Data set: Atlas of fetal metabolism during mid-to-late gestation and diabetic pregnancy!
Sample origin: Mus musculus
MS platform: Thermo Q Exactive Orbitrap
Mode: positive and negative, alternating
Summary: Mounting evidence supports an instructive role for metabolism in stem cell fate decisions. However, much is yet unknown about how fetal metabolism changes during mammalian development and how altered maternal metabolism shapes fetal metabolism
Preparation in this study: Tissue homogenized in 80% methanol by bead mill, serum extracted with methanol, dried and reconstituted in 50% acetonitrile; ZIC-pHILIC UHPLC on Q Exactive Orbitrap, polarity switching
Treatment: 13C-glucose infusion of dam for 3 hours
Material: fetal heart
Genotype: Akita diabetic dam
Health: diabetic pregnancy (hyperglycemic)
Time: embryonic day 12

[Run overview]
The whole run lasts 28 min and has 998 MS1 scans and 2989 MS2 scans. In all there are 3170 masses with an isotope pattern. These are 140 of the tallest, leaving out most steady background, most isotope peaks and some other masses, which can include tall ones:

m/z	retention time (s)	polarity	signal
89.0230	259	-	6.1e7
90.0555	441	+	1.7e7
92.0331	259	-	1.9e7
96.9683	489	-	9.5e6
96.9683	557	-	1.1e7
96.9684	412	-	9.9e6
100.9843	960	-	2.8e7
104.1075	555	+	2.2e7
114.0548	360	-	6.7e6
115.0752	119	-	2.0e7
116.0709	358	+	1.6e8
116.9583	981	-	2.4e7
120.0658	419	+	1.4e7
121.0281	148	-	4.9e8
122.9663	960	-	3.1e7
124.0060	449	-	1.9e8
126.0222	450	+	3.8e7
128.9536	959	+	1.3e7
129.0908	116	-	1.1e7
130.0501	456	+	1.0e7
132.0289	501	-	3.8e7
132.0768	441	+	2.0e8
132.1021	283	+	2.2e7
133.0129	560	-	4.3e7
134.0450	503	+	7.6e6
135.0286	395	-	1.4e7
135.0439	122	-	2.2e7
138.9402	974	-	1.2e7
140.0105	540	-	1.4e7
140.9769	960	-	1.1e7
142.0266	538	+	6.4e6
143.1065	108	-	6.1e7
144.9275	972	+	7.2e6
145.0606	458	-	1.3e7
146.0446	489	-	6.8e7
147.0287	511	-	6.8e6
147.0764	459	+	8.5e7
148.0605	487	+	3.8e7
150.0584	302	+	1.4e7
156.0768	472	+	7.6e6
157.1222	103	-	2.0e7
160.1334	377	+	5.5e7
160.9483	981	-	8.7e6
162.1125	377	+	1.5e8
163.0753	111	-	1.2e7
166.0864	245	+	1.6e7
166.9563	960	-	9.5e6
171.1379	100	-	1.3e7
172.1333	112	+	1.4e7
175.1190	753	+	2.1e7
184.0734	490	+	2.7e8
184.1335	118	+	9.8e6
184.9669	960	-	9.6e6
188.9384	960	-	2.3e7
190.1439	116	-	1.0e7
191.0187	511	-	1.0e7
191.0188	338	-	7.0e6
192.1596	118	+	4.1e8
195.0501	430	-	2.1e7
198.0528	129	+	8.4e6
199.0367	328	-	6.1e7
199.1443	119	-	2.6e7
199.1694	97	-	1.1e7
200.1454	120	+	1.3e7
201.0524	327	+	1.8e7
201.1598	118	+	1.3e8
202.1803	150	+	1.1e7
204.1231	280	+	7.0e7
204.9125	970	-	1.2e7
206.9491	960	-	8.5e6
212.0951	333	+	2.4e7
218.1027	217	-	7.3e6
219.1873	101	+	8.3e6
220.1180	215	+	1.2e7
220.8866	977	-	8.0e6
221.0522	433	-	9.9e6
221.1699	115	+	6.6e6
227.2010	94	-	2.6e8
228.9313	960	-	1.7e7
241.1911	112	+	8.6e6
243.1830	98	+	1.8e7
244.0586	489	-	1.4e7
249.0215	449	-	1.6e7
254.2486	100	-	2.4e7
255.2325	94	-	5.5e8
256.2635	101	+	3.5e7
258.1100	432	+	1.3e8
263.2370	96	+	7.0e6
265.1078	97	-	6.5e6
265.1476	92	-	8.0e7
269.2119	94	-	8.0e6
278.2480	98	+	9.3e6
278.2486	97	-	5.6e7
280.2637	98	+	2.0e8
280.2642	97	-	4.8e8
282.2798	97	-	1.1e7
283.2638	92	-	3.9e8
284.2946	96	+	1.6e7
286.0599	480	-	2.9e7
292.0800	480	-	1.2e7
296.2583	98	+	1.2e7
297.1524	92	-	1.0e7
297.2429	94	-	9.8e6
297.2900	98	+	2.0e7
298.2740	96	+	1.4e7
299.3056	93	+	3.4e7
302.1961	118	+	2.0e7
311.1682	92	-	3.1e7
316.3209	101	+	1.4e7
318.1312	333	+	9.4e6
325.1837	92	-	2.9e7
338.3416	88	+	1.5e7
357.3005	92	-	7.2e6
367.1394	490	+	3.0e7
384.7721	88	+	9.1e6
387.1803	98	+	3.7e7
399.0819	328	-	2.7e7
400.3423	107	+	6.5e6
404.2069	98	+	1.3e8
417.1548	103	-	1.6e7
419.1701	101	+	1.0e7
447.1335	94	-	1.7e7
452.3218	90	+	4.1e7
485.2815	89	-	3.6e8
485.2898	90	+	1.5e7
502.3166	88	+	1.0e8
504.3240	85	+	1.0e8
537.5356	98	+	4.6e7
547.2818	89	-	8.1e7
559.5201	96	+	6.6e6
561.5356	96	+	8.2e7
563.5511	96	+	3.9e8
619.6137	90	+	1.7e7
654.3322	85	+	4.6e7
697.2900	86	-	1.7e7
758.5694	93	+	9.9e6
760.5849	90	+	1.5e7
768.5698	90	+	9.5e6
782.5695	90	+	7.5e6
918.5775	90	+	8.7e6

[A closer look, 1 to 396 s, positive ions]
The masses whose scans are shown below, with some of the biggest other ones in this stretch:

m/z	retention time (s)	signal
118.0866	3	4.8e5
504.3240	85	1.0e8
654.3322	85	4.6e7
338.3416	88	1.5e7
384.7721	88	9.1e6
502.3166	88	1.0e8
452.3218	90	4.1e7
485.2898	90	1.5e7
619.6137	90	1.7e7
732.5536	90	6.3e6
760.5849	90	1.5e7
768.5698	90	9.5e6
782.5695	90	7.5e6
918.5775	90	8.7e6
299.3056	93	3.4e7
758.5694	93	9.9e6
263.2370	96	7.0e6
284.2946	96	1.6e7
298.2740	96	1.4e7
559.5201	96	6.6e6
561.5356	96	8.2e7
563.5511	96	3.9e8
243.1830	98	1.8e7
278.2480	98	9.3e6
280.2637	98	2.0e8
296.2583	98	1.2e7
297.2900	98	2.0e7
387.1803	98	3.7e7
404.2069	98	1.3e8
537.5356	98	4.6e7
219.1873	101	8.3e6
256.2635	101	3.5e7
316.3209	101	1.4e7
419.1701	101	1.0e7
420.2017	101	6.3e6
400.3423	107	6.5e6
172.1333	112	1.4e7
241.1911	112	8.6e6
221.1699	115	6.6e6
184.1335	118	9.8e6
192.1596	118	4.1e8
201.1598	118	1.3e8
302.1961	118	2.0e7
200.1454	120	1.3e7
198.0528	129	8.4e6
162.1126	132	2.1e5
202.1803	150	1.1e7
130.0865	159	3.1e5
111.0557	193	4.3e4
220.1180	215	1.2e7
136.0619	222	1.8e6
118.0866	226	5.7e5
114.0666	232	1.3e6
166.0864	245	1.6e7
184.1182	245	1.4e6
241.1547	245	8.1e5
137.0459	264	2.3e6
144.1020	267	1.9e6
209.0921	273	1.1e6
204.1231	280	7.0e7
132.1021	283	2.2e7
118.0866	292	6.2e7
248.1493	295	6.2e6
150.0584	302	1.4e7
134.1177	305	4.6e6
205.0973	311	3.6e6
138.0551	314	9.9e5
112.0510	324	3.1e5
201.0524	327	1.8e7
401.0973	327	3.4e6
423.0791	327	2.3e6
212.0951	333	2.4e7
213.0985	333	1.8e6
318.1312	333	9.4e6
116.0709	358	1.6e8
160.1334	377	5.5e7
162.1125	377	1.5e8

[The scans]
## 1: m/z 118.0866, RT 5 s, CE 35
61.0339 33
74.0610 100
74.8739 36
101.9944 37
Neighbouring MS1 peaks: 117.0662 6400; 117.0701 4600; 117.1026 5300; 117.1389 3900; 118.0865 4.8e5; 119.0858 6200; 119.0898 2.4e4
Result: Composition C5H12NO2+; not identified further. Some main peaks are unassigned, so the spectrum may be mixed.

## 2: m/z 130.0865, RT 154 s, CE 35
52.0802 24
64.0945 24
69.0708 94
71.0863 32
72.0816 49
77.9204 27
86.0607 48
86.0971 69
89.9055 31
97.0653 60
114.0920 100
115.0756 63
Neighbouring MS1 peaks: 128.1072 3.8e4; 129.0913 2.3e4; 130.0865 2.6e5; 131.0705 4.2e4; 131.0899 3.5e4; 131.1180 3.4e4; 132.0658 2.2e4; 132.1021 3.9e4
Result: Tentative composition C6H12NO2+.

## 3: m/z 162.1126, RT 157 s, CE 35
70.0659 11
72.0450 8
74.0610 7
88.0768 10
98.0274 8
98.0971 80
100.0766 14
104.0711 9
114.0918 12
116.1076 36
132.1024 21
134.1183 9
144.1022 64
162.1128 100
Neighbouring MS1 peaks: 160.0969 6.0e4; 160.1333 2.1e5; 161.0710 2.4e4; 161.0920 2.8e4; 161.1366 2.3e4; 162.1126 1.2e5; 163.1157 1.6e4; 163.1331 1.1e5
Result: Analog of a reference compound (CC(O)C(NC(C)C(O)O)C(=O)O); mass difference -31.9898, -O2. Ion C7H16NO3+, neutral C7H15NO3. Treat the relationship as a lead only.
Peak formulas, by exact mass: 70.0659 C4H8N+ (C3H8O3 lost) | 74.0610 C3H8NO+ (C4H8O2 lost) | 88.0768 C4H10NO+ (C3H6O2 lost) | 98.0971 C6H12N+ (CH2O2 + H2O lost) | 100.0766 C5H10NO+ (C2H6O2 lost) | 104.0711 C4H10NO2+ (C3H6O lost) | 116.1076 C6H14NO+ (CH2O2 lost) | 144.1022 C7H14NO2+ (H2O lost) | 162.1128 C7H16NO3+ (precursor)

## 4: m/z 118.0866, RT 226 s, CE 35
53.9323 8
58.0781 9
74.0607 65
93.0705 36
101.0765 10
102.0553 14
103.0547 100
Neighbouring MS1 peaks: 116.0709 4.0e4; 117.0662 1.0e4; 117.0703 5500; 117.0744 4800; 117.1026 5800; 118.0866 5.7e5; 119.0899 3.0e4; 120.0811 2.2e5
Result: Composition C5H12NO2+; not identified further. Some main peaks are unassigned, so the spectrum may be mixed.

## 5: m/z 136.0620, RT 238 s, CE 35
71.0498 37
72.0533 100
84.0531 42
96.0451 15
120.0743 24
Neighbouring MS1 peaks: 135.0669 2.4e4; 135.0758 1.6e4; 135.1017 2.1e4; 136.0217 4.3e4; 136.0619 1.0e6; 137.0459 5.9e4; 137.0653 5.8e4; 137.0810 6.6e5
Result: Tentative composition C5H6N5+. This scan alone may not settle the call. Some main peaks are unassigned, so the spectrum may be mixed.

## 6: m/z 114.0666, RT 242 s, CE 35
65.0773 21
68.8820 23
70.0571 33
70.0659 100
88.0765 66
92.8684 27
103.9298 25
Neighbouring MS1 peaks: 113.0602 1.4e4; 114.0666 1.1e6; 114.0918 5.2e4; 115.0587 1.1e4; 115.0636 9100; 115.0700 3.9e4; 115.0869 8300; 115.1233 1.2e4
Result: Tentative composition C4H8N3O+. Some main peaks are unassigned, so the spectrum may be mixed.

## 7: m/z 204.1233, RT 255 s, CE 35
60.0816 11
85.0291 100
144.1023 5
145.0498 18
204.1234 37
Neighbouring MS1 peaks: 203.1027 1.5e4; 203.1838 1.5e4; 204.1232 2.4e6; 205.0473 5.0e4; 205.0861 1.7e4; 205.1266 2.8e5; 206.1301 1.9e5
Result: Composition C9H18NO4+; not identified further. Class: Carboxylic acids and derivatives.
Peak formulas, by exact mass: 60.0816 C3H10N+ | 85.0291 C4H5O2+ | 144.1023 C7H14NO2+ (C2H4O2 lost) | 145.0498 C6H9O4+ (C3H9N lost) | 204.1234 C9H18NO4+ (precursor)

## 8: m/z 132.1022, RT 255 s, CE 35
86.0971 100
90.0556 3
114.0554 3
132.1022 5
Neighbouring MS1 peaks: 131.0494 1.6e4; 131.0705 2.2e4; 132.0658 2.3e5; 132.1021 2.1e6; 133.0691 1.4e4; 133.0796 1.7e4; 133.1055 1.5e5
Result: Composition C6H14NO2+; not identified further.
Peak formulas, by exact mass: 86.0971 C5H12N+ (CH2O2 lost) | 132.1022 C6H14NO2+ (precursor)

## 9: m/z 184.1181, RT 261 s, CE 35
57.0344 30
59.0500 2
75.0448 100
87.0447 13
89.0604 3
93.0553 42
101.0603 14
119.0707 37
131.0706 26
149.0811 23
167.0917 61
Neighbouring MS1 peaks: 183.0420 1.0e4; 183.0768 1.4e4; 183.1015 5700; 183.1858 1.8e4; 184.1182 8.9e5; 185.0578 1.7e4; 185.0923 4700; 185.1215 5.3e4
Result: Likely formula C6H14O5 ([M+NH4]+, ion C6H18NO5+).
Possible structures for C6H14O5 [M+NH4]+ (probability): 0.48 Diglycerol, OCC(O)COCC(O)CO | 0.52 none of these
Peak formulas, by exact mass: 57.0344 C3H5O+ | 75.0448 C3H7O2+ | 87.0447 C4H7O2+ | 93.0553 C3H9O3+ (C3H9NO2 lost) | 101.0603 C5H9O2+ | 119.0707 C5H11O3+ | 131.0706 C6H11O3+ (2 H2O + NH3 lost) | 149.0811 C6H13O4+ (H2O + NH3 lost) | 167.0917 C6H15O5+ (NH3 lost)

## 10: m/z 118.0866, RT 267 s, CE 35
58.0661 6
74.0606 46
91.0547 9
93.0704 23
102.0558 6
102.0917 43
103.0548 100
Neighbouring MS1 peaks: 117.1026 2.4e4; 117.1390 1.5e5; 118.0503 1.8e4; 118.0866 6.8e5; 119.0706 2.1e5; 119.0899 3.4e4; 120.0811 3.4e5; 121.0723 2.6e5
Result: Composition C5H12NO2+; not identified further. Some main peaks are unassigned, so the spectrum may be mixed.

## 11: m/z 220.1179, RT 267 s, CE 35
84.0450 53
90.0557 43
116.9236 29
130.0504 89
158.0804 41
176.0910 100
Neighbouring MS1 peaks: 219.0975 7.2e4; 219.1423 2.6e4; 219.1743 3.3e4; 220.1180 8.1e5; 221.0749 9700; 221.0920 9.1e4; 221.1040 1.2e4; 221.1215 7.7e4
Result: Tentative composition C9H18NO5+.
Possible structures for C9H17NO5 [M+H]+ (probability): 0.08 2-amino-5-(4-hydroxybutoxy)-5-oxopentanoic acid, NC(CCC(=O)OCCCCO)C(=O)O | 0.06 O=C(O)CCCN1COCCOCCO1 (in silico) | 0.05 pantothenic acid, CC(C)(CO)C(O)C(=O)NCCC(=O)O | 0.81 none of these
Peak formulas, by exact mass: 84.0450 C4H6NO+ | 90.0557 C3H8NO2+ | 130.0504 C5H8NO3+ (C4H10O2 lost)

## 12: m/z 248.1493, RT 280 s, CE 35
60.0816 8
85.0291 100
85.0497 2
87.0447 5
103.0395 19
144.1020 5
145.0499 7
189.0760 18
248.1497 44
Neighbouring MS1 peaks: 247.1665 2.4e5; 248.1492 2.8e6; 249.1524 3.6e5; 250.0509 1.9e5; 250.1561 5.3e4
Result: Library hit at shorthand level: CAR 4:0;O | C11H21NO5 | [M+H]+.
Peak formulas, by exact mass: 60.0816 C3H10N+ | 85.0291 C4H5O2+ | 103.0395 C4H7O3+ | 144.1020 C7H14NO2+ | 189.0760 C8H13O5+ (C3H9N lost) | 248.1497 C11H22NO5+ (precursor)

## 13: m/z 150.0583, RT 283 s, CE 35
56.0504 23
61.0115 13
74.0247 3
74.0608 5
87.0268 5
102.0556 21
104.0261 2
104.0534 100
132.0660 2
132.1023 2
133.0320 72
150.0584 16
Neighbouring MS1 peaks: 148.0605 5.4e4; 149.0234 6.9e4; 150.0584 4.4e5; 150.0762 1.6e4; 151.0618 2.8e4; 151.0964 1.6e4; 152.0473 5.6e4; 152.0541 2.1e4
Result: Neutral formula C5H11NO2S ([M+H]+); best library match Methionine, SMILES CSCCC(N)C(=O)O. Belongs to Carboxylic acids and derivatives.
Peak formulas, by exact mass: 56.0504 C3H6N+ (C2H6O2S lost) | 61.0115 C2H5S+ (C3H7NO2 lost) | 74.0247 C2H4NO2+ (C3H8S lost) | 74.0608 C3H8NO+ (C2H4OS lost) | 87.0268 C4H7S+ (CH5NO2 lost) | 102.0556 C4H8NO2+ (CH4S lost) | 104.0534 C4H10NS+ (CH2O2 lost) | 133.0320 C5H9O2S+ (NH3 lost) | 150.0584 C5H12NO2S+ (precursor)

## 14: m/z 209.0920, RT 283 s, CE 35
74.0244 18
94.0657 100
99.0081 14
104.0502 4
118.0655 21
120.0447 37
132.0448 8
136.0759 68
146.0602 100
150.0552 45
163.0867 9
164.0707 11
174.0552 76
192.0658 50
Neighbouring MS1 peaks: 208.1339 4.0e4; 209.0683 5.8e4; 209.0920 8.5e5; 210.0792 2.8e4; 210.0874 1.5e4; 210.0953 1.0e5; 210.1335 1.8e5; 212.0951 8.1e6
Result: Neutral formula C10H12N2O3 ([M+H]+); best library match Kynurenine, SMILES Nc1ccccc1C(=O)CC(N)C(=O)O.
Peak formulas, by exact mass: 74.0244 C2H4NO2+ | 94.0657 C6H8N+ (*c1ccccc1N) | 99.0081 C4H3O3+ | 104.0502 C7H6N+ | 118.0655 C8H8N+ (C2H5NO3 lost) | 120.0447 C7H6NO+ (*C(=O)c1ccccc1N) | 132.0448 C8H6NO+ (C2H7NO2 lost) | 136.0759 C8H10NO+ (*CC(=O)c1ccccc1N) | 146.0602 C9H8NO+ (CH5NO2 lost) | 150.0552 C8H8NO2+ (C2H5NO lost) | 163.0867 C9H11N2O+ (CH2O2 lost) | 164.0707 C9H10NO2+ (CH3NO lost) | 174.0552 C10H8NO2+ (H2O + NH3 lost) | 192.0658 C10H10NO3+ (NH3 lost)

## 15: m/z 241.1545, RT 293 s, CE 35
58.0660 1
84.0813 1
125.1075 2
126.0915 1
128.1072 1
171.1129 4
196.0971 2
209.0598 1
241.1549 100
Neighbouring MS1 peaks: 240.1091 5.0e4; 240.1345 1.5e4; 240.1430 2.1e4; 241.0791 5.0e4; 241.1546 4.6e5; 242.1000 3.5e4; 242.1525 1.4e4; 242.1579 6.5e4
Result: Tentative composition C12H21N2O3+.
Peak formulas, by exact mass: 58.0660 C3H8N+ | 84.0813 C5H10N+ | 125.1075 C7H13N2+ | 126.0915 C7H12NO+ | 128.1072 C7H14NO+ | 171.1129 C8H15N2O2+ (C4H6O lost) | 196.0971 C10H14NO3+ (C2H7N lost) | 241.1549 C12H21N2O3+ (precursor)

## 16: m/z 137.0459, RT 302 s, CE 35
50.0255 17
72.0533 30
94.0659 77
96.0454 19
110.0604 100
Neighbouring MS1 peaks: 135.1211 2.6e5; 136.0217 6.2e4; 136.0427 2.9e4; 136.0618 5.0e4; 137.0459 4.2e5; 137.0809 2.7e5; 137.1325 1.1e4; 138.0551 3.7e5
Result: Tentative composition C5H5N4O+. Some main peaks are unassigned, so the spectrum may be mixed.

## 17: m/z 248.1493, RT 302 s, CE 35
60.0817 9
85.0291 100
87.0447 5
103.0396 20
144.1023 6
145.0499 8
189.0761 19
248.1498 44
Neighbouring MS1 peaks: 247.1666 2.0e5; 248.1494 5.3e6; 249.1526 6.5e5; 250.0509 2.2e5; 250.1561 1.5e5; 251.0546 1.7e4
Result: C11H21NO5, seen as [M+H]+: CAR 4:0;O.
Peak formulas, by exact mass: 60.0817 C3H10N+ | 85.0291 C4H5O2+ | 103.0396 C4H7O3+ | 144.1023 C7H14NO2+ | 189.0761 C8H13O5+ (C3H9N lost) | 248.1498 C11H22NO5+ (precursor)

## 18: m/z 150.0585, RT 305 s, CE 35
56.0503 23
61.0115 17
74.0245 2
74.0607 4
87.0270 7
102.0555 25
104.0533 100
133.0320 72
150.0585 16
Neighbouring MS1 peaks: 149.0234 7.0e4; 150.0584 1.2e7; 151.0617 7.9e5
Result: Methionine, C5H11NO2S, [M+H]+, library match (level 2). SMILES CSCCC(N)C(=O)O. Class: Organic acids and derivatives > Carboxylic acids and derivatives.
Peak formulas, by exact mass: 56.0503 C3H6N+ (C2H6O2S lost) | 61.0115 C2H5S+ (C3H7NO2 lost) | 74.0245 C2H4NO2+ (C3H8S lost) | 74.0607 C3H8NO+ (C2H4OS lost) | 87.0270 C4H7S+ (CH5NO2 lost) | 102.0555 C4H8NO2+ (CH4S lost) | 104.0533 C4H10NS+ (CH2O2 lost) | 133.0320 C5H9O2S+ (NH3 lost) | 150.0585 C5H12NO2S+ (precursor)

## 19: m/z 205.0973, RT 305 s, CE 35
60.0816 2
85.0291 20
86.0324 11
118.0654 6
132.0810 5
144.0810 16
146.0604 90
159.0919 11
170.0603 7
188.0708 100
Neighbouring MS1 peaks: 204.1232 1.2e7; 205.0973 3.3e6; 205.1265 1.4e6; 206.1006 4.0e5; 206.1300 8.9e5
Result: Neutral formula C11H12N2O2 ([M+H]+); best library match Tryptophan, SMILES NC(Cc1c[nH]c2ccccc12)C(=O)O. The spectrum does not separate it from O=C(O)CNCc1c[nH]c2ccccc12.
Peak formulas, by exact mass: 118.0654 C8H8N+ (C3H5NO2 lost) | 132.0810 C9H10N+ (C2H3NO2 lost) | 144.0810 C10H10N+ (CH3NO2 lost) | 146.0604 C9H8NO+ (C2H5NO lost) | 159.0919 C10H11N2+ (CH2O2 lost) | 170.0603 C11H8NO+ (H2O + NH3 lost) | 188.0708 C11H10NO2+ (NH3 lost)

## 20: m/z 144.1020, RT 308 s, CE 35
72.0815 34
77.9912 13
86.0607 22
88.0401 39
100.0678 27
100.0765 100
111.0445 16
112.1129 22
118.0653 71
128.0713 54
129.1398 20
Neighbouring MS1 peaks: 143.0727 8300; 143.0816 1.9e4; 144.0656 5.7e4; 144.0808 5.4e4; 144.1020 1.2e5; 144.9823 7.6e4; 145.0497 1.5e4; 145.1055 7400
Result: Composition C7H14NO2+; not identified further.
Peak formulas, by exact mass: 72.0815 C4H10N+ (C3H4O2 lost) | 86.0607 C4H8NO+ (C3H6O lost) | 88.0401 C3H6NO2+ (C4H8 lost) | 100.0765 C5H10NO+ (C2H4O lost) | 128.0713 C6H10NO2+ (CH4 lost)

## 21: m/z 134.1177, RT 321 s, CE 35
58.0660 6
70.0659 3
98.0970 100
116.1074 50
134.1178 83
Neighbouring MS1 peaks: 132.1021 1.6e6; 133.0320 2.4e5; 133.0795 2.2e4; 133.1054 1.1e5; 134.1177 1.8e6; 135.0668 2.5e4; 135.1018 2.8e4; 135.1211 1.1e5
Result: [M+H]+ of Diisopropanolamine (C6H15NO2); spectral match. CC(O)CNCC(C)O.
Peak formulas, by exact mass: 58.0660 C3H8N+ (C3H8O2 lost) | 70.0659 C4H8N+ | 98.0970 C6H12N+ (2 H2O lost) | 116.1074 C6H14NO+ (H2O lost) | 134.1178 C6H16NO2+ (precursor)

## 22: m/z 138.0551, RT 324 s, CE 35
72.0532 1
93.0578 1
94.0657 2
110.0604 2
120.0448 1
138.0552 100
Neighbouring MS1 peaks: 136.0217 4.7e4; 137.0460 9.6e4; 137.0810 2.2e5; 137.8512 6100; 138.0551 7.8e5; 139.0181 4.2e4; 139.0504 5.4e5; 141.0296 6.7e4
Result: Composition C7H8NO2+; not identified further.
Peak formulas, by exact mass: 93.0578 C6H7N+• | 94.0657 C6H8N+ (CO2 lost) | 110.0604 C6H8NO+ (CO lost) | 120.0448 C7H6NO+ (H2O lost) | 138.0552 C7H8NO2+ (precursor)

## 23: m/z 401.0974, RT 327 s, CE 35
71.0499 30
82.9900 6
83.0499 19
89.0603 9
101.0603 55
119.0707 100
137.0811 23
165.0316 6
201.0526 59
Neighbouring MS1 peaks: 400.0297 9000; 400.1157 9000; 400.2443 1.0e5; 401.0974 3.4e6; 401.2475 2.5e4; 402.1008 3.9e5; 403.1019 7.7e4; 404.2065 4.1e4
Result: Composition C10H27O12P2+; not identified further.
Peak formulas, by exact mass: 71.0499 C4H7O+ | 82.9900 H4O3P+ | 83.0499 C5H7O+ | 89.0603 C4H9O2+ | 101.0603 C5H9O2+ | 119.0707 C5H11O3+ | 137.0811 C5H13O4+ | 165.0316 C5H10O4P+ | 201.0526 C5H14O6P+

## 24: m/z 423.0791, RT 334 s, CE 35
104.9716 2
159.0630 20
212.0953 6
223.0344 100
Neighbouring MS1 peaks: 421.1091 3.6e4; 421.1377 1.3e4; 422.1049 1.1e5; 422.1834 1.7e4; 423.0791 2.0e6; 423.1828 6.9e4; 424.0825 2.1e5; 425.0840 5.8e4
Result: Tentatively OCC(CO)(CO)COP(O)O (C5H13O6P, [2M+Na]+). Another ion of the same compound would help confirm this.
Peak formulas, by exact mass: 159.0630 C5H12NaO4+ | 223.0344 C5H13NaO6P+

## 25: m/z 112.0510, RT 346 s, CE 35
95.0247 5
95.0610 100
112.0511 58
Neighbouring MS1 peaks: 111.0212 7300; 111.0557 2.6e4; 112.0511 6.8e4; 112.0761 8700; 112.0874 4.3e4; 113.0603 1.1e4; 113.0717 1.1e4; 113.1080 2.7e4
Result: Likely formula C4H5N3O ([M+H]+, ion C4H6N3O+). Some main peaks are unassigned, so the spectrum may be mixed.

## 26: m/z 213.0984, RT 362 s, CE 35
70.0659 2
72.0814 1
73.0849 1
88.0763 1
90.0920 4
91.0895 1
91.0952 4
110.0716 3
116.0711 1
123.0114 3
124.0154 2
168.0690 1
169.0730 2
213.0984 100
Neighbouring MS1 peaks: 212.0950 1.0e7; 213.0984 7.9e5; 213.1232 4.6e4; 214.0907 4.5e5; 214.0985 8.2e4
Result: Composition C7H18NO4S+; not identified further. What was isolated is the M+1 isotope of that ion.

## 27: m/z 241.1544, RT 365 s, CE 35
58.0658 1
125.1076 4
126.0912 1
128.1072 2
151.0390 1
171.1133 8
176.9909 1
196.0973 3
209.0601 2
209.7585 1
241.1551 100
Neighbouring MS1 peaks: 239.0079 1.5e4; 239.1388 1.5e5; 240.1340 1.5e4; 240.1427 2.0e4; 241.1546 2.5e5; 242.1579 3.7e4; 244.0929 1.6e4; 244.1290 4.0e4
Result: Tentative composition C12H21N2O3+.
Peak formulas, by exact mass: 58.0658 C3H8N+ | 125.1076 C7H13N2+ | 126.0912 C7H12NO+ | 128.1072 C7H14NO+ | 171.1133 C8H15N2O2+ (C4H6O lost) | 196.0973 C10H14NO3+ (C2H7N lost) | 241.1551 C12H21N2O3+ (precursor)

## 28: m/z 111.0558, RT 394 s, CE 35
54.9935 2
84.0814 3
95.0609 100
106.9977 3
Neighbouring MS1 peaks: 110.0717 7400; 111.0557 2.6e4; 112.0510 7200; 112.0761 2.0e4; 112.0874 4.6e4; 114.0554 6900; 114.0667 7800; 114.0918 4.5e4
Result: Tentative composition C5H7N2O+. This scan alone may not settle the call.

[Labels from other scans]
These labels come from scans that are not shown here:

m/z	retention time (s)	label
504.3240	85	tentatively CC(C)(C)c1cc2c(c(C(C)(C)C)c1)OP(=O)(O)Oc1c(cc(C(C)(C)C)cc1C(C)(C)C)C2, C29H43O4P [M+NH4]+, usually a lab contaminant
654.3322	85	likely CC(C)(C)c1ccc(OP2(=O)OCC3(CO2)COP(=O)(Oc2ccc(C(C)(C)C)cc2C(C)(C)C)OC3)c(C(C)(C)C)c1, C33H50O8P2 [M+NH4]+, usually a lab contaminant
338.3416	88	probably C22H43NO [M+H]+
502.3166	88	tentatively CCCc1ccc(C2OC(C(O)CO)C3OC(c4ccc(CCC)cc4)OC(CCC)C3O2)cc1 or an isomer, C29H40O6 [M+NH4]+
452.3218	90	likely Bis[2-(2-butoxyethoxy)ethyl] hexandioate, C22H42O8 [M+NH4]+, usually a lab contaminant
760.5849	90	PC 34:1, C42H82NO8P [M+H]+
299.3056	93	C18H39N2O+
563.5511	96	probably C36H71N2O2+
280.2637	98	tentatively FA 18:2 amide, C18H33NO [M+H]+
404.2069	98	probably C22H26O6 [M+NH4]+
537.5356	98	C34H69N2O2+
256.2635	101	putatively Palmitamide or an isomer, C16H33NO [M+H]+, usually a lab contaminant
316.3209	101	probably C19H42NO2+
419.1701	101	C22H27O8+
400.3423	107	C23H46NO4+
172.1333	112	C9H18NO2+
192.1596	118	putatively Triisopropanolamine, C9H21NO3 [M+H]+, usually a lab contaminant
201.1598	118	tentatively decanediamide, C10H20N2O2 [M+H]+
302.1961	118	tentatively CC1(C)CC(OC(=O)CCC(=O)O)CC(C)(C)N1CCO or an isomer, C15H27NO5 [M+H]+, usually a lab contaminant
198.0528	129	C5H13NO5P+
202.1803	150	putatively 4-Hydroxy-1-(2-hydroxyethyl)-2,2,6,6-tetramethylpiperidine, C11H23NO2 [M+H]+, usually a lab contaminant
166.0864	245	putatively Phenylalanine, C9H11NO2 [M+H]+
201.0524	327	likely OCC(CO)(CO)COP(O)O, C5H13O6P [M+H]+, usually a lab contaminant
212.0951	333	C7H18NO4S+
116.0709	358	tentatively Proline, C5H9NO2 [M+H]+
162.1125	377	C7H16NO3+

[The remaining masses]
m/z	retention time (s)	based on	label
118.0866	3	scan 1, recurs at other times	probably C5H12NO2+ (the spectrum may be mixed) (perhaps background, or a peak's tail)
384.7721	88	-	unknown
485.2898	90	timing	probably [M+H]+ of the molecule that gives 502.3166 (C29H40O6)
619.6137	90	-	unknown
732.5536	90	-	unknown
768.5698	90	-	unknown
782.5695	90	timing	probably [M+Na]+ of the molecule that gives 760.5849 (PC 34:1)
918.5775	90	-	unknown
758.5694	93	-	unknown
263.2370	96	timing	probably [M+H-NH3]+ of the molecule that gives 280.2637 (tentatively FA 18:2 amide)
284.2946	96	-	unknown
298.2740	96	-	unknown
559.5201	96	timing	probably [2M+H]+ of the molecule that gives 280.2637 (tentatively FA 18:2 amide)
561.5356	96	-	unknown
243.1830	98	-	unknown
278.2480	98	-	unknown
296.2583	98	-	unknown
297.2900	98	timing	probably [M+NH4]+ of the molecule that gives 280.2637 (tentatively FA 18:2 amide)
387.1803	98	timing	probably [M+H]+ of the molecule that gives 404.2069 (C22H26O6)
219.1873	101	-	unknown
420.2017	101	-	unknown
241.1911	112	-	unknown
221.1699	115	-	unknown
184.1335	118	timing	probably [M+H-NH3]+ of the molecule that gives 201.1598 (tentatively decanediamide)
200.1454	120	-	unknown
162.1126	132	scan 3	C7H16NO3+
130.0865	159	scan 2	tentatively C6H12NO2+
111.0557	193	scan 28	tentatively C5H7N2O+
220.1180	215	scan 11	tentatively C9H18NO5+
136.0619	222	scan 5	tentatively C5H6N5+ (the spectrum may be mixed)
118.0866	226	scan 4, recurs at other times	probably C5H12NO2+ (the spectrum may be mixed) (perhaps background, or a peak's tail)
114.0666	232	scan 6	tentatively C4H8N3O+ (the spectrum may be mixed)
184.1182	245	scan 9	probably C6H14O5 [M+NH4]+
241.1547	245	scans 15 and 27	tentatively C12H21N2O3+
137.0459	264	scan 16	tentatively C5H5N4O+ (the spectrum may be mixed)
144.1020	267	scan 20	C7H14NO2+
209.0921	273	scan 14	putatively Kynurenine, C10H12N2O3 [M+H]+
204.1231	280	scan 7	C9H18NO4+
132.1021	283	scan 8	C6H14NO2+
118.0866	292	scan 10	probably C5H12NO2+ (the spectrum may be mixed)
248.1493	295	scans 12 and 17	putatively CAR 4:0;O, C11H21NO5 [M+H]+
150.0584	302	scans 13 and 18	putatively Methionine, C5H11NO2S [M+H]+
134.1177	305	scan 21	putatively Diisopropanolamine, C6H15NO2 [M+H]+, usually a lab contaminant
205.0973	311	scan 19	putatively Tryptophan or an isomer, C11H12N2O2 [M+H]+
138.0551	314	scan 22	C7H8NO2+
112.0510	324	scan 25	probably C4H5N3O [M+H]+ (the spectrum may be mixed)
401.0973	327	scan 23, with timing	probably [2M+H]+ of the molecule that gives 201.0524 (likely OCC(CO)(CO)COP(O)O), usually a lab contaminant
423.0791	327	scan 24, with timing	probably [2M+Na]+ of the molecule that gives 201.0524 (likely OCC(CO)(CO)COP(O)O), usually a lab contaminant
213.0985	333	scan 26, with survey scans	probably an isotope peak of 212.0951
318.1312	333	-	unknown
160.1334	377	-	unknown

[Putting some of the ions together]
- At 88 s, 2 masses probably come from one molecule, tentatively CCCc1ccc(C2OC(C(O)CO)C3OC(c4ccc(CCC)cc4)OC(CCC)C3O2)cc1 or an isomer (C29H40O6): 502.3166 [M+NH4]+ and 485.2898 [M+H]+.
- At 90 s, 2 masses probably come from one molecule, PC 34:1 (C42H82NO8P): 760.5849 [M+H]+ and 782.5695 [M+Na]+.
- At 98 s, 4 masses probably come from one molecule, tentatively FA 18:2 amide (C18H33NO): 280.2637 [M+H]+, 297.2900 [M+NH4]+, 559.5201 [2M+H]+ and 263.2370 [M+H-NH3]+.
- At 98 s, 2 masses probably come from one molecule, C22H26O6: 404.2069 [M+NH4]+ and 387.1803 [M+H]+.
- At 118 s, 2 masses probably come from one molecule, tentatively decanediamide (C10H20N2O2): 201.1598 [M+H]+ and 184.1335 [M+H-NH3]+.
- At 327 s, 3 masses probably come from one molecule, likely OCC(CO)(CO)COP(O)O (C5H13O6P), usually a lab contaminant: 201.0524 [M+H]+, 401.0973 [2M+H]+ and 423.0791 [2M+Na]+.